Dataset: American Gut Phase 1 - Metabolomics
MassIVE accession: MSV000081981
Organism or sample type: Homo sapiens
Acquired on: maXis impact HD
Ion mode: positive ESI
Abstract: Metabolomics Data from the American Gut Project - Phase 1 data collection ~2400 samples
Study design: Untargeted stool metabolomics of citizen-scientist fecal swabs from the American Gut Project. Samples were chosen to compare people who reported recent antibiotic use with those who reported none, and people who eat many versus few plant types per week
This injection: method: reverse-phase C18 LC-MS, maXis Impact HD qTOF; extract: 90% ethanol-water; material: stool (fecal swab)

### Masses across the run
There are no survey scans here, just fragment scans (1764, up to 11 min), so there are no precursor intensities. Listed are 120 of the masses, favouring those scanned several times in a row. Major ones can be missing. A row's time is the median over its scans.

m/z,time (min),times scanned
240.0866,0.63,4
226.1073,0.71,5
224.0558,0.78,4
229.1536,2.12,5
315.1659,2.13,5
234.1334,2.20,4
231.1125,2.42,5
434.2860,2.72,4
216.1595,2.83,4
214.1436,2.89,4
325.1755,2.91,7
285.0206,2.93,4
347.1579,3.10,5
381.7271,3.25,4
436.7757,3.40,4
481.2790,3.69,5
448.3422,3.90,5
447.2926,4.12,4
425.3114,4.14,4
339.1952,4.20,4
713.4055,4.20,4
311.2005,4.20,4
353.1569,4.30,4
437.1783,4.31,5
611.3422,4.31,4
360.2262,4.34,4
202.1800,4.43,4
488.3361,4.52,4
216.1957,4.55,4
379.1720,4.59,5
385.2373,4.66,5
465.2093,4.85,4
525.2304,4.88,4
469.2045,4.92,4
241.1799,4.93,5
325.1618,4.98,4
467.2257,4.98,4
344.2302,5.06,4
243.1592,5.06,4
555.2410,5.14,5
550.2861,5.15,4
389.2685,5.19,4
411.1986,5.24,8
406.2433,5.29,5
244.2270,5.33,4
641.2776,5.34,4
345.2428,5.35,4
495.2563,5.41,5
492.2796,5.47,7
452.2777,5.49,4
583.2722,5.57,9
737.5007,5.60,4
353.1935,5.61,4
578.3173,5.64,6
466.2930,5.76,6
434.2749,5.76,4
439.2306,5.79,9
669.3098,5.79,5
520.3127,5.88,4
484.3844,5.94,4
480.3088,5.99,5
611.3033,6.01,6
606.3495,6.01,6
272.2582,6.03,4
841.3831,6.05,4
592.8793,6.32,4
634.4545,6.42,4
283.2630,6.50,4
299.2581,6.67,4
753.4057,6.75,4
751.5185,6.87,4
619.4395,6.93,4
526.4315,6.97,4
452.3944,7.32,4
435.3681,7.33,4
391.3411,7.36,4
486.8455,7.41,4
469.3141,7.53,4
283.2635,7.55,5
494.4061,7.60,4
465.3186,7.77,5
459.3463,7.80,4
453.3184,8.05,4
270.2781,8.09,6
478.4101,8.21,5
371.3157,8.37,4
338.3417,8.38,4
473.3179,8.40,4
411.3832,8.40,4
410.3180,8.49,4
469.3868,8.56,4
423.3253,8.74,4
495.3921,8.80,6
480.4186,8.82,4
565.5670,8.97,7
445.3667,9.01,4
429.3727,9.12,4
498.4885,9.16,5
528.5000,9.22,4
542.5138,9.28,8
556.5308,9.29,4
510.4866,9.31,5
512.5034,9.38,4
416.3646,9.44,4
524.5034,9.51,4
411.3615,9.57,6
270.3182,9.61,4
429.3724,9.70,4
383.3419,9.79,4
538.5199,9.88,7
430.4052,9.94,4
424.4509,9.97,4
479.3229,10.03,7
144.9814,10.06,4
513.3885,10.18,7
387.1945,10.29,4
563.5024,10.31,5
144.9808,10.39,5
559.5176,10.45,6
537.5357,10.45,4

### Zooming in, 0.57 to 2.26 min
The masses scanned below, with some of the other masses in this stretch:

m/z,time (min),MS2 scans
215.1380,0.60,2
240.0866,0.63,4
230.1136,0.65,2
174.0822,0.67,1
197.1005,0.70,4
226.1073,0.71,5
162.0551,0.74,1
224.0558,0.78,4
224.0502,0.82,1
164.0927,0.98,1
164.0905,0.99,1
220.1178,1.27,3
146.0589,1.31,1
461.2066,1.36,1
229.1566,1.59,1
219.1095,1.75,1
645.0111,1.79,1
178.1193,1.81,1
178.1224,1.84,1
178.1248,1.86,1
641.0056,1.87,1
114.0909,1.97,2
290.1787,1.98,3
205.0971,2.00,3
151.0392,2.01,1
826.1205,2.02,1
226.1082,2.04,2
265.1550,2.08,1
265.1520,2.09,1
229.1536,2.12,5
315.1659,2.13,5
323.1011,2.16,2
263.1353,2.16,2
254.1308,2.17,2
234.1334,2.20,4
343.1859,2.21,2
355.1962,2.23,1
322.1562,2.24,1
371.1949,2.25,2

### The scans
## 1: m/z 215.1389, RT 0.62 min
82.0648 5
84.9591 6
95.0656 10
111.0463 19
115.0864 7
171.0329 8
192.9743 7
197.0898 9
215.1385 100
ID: Ion formula probably C10H19N2O3+. This scan alone may not settle the call.

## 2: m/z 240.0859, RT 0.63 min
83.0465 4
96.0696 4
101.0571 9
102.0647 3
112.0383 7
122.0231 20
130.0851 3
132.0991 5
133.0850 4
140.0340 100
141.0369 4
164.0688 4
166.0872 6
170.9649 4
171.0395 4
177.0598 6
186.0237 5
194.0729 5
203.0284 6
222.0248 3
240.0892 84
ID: Ranked ion formulas (unconfirmed): C11H14NO5+, score 0.56. If right, neutral C11H13NO5, [M+H]+. If C11H14NO5+: fragments: 140.0340 C6H6NO3+, 122.0231 C6H4NO2+, 112.0383 C5H6NO2+.

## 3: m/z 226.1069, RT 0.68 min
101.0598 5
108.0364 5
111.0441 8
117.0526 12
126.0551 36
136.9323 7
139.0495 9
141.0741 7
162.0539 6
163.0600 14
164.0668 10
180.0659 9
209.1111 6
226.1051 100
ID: Precursor loses C2H6O to 180.0659. Fragments with one fitting formula: 126.0551 C6H8NO2+, 111.0441 C6H7O2+, 101.0598 C5H9O2+.

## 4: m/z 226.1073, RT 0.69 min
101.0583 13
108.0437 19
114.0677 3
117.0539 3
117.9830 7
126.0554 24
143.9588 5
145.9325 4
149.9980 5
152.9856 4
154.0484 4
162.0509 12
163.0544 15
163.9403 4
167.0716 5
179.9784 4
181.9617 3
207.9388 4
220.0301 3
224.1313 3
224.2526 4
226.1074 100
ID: Ion formula probably C11H16NO4+.

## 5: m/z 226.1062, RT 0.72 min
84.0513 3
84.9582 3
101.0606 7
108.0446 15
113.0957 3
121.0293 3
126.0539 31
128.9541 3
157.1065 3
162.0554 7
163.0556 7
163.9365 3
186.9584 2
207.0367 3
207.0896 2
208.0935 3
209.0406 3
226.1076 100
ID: Ion formula probably C11H16NO4+. This scan alone may not settle the call.
Peak assignments: 226.1076 = precursor; 162.0554 = C9H8NO2+; 126.0539 = C6H8NO2+; 113.0957 = C7H13O+; 108.0446 = C6H6NO+

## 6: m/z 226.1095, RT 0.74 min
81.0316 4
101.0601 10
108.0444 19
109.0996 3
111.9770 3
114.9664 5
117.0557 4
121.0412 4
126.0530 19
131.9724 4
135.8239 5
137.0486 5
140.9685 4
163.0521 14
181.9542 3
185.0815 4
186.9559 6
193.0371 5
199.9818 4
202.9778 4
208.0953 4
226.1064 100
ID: Fragments with one fitting formula: 101.0601 C5H9O2+.

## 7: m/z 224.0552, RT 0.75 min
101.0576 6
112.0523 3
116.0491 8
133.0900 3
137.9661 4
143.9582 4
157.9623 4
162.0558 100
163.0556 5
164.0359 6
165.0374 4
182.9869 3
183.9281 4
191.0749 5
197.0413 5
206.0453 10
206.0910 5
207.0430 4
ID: Composition C10H10NO5+; not identified further. This scan alone may not settle the call.

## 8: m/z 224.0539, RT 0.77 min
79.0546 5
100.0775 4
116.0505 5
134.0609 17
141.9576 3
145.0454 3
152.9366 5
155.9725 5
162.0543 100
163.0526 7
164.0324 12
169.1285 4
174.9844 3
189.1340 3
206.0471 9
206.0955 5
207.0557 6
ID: Likely formula C10H9NO5 ([M+H]+, ion C10H10NO5+). This scan alone may not settle the call.
Peak assignments: 162.0543 = C9H8NO2+; 79.0546 = C6H7+
Structure candidates for C10H9NO5 [M+H]+, most likely first: 2,3-dihydro-3,5-dihydroxy-2-oxo-3-indoleacetic acid, O=C(O)CC1(O)C(=O)Nc2ccc(O)cc21, p=0.29; 3-(2-carboxyethanimidoyl)-2-hydroxybenzoic acid, N=C(CC(=O)O)c1cccc(C(=O)O)c1O, p=0.03; other, p=0.68

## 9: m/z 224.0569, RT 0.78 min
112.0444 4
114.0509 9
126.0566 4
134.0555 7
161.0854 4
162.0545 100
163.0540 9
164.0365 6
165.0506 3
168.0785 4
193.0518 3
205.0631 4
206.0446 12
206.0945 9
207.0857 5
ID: Likely formula C10H9NO5 ([M+H]+, ion C10H10NO5+). This scan alone may not settle the call.
Peak assignments: 206.0446 = C10H8NO4+; 162.0545 = C9H8NO2+
Structure candidates for C10H9NO5 [M+H]+, most likely first: 2,3-dihydro-3,5-dihydroxy-2-oxo-3-indoleacetic acid, O=C(O)CC1(O)C(=O)Nc2ccc(O)cc21, p=0.38; 4,6-dihydroxy-2-oxo-1,3-dihydroquinoline-4-carboxylic acid, O=C1CC(O)(C(=O)O)c2cc(O)ccc2N1, p=0.04; other, p=0.58

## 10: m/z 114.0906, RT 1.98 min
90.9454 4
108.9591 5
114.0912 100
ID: Ion formula probably C6H12NO+. This scan alone may not settle the call.

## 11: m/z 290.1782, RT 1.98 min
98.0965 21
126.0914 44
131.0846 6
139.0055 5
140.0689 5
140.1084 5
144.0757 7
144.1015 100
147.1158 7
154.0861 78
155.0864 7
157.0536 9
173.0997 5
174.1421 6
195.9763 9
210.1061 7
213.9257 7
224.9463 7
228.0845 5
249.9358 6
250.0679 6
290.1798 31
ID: Ranked ion formulas (unconfirmed): C14H28NO3S+, score 0.66. If right, neutral C14H27NO3S, [M+H]+. If C14H28NO3S+: assigned product ions: 173.0997 C9H17OS+, 154.0861 C8H12NO2+, 147.1158 C11H15+, 144.1015 C7H14NO2+, 131.0846 C10H11+, 126.0914 C7H12NO+, 98.0965 C6H12N+.

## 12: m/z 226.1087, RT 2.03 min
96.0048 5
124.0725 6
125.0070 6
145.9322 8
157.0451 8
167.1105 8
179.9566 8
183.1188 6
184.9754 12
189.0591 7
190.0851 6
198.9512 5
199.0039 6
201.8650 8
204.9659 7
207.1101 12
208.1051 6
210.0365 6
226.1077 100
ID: Ion formula probably C11H16NO4+. This scan alone may not settle the call.

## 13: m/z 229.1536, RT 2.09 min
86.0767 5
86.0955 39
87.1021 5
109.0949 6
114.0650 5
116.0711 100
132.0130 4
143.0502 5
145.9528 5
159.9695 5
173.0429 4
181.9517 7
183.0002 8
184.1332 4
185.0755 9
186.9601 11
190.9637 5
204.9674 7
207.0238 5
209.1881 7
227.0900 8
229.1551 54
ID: Ion formula probably C11H21N2O3+. Likely class: Carboxylic acids and derivatives.
Peak assignments: 229.1551 = precursor; 184.1332 = C10H18NO2+; 116.0711 = C5H10NO2+; 86.0955 = C5H12N+
Structure candidates for C11H20N2O3 [M+H]+, most likely first: Leucylproline, CC(C)CC(N)C(=O)N1CCCC1C(=O)O, p=0.10; H-Ile-Pro-OH, CCC(C)C(N)C(=O)N1CCCC1C(=O)O, p=0.05; other, p=0.85

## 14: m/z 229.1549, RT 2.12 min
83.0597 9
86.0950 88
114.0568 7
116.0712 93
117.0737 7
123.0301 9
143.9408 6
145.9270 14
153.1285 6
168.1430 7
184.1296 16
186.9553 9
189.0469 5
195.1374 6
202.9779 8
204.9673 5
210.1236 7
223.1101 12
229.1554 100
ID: Composition C11H21N2O3+; not identified further. This scan alone may not settle the call.

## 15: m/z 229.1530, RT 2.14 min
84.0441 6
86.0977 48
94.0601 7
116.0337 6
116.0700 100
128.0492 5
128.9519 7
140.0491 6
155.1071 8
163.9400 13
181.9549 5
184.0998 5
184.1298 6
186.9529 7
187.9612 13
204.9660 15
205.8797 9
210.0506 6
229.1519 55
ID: Fragments with one fitting formula: 116.0700 C5H10NO2+, 116.0337 C4H6NO3+, 84.0441 C4H6NO+.

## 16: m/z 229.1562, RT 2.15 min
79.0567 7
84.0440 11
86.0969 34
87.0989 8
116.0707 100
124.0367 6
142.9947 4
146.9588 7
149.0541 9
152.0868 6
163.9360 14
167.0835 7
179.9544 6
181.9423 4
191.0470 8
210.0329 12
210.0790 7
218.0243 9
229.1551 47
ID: Likely formula C11H20N2O3 ([M+H]+, ion C11H21N2O3+). This scan alone may not settle the call.
Peak assignments: 229.1551 = precursor; 116.0707 = C5H10NO2+; 86.0969 = C5H12N+; 84.0440 = C4H6NO+
Structure candidates for C11H20N2O3 [M+H]+, most likely first: Leucylproline, CC(C)CC(N)C(=O)N1CCCC1C(=O)O, p=0.29; H-Ile-Pro-OH, CCC(C)C(N)C(=O)N1CCCC1C(=O)O, p=0.12; other, p=0.59

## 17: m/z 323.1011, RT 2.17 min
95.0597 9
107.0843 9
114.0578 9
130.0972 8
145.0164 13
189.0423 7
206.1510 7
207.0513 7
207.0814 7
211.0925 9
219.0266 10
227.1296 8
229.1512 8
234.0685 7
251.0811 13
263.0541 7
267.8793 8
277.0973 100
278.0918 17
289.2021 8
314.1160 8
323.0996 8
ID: Ion formula probably C18H15N2O4+. This scan alone may not settle the call.
Peak assignments: 323.0996 = precursor; 277.0973 = C17H13N2O2+; 251.0811 = C15H11N2O2+; 95.0597 = C5H7N2+

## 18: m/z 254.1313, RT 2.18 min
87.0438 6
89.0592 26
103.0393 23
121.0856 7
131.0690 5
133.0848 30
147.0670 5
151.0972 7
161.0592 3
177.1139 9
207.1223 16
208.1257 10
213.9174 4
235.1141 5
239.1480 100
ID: Unassigned.

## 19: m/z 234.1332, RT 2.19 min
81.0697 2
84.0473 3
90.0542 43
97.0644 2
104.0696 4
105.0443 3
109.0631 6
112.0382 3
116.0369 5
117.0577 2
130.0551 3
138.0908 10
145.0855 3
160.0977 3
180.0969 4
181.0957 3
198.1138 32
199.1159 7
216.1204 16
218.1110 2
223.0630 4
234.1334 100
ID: Composition C10H20NO5+; not identified further. This scan alone may not settle the call.

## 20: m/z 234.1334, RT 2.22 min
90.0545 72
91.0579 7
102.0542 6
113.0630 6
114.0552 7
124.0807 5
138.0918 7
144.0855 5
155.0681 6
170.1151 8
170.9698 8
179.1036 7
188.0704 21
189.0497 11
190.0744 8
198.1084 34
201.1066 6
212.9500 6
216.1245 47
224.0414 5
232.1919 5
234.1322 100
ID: Composition C10H20NO5+; not identified further.

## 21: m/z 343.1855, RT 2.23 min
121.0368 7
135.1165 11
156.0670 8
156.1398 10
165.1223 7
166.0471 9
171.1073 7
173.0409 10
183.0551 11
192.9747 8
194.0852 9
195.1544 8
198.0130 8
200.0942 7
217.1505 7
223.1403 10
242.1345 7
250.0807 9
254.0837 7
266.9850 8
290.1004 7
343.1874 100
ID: Composition C16H27N2O6+; not identified further. This scan alone may not settle the call.

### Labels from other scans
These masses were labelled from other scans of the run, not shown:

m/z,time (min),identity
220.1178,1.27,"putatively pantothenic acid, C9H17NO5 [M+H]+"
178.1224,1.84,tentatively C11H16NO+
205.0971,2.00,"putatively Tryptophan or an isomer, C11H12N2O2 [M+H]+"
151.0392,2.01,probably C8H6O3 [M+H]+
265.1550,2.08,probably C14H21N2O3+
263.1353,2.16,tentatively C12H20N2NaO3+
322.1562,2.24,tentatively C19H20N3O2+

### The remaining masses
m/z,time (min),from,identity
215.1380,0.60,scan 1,tentatively C10H19N2O3+
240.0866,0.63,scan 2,not assigned
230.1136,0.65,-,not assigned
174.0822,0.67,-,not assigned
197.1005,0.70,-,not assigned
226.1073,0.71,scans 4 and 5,tentatively C11H16NO4+
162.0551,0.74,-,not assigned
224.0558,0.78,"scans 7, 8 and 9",probably C10H9NO5 [M+H]+
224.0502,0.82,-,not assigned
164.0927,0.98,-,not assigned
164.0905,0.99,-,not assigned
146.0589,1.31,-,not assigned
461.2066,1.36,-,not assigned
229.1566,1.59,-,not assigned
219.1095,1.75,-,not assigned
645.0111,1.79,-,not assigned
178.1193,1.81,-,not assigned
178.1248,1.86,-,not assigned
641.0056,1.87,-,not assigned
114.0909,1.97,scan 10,tentatively C6H12NO+
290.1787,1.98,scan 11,not assigned
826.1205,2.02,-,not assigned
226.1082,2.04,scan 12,tentatively C11H16NO4+
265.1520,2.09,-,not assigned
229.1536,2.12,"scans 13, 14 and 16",probably C11H20N2O3 [M+H]+
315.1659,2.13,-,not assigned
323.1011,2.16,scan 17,tentatively C18H15N2O4+
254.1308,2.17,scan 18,not assigned
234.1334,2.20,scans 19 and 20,probably C10H20NO5+
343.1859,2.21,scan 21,probably C16H27N2O6+
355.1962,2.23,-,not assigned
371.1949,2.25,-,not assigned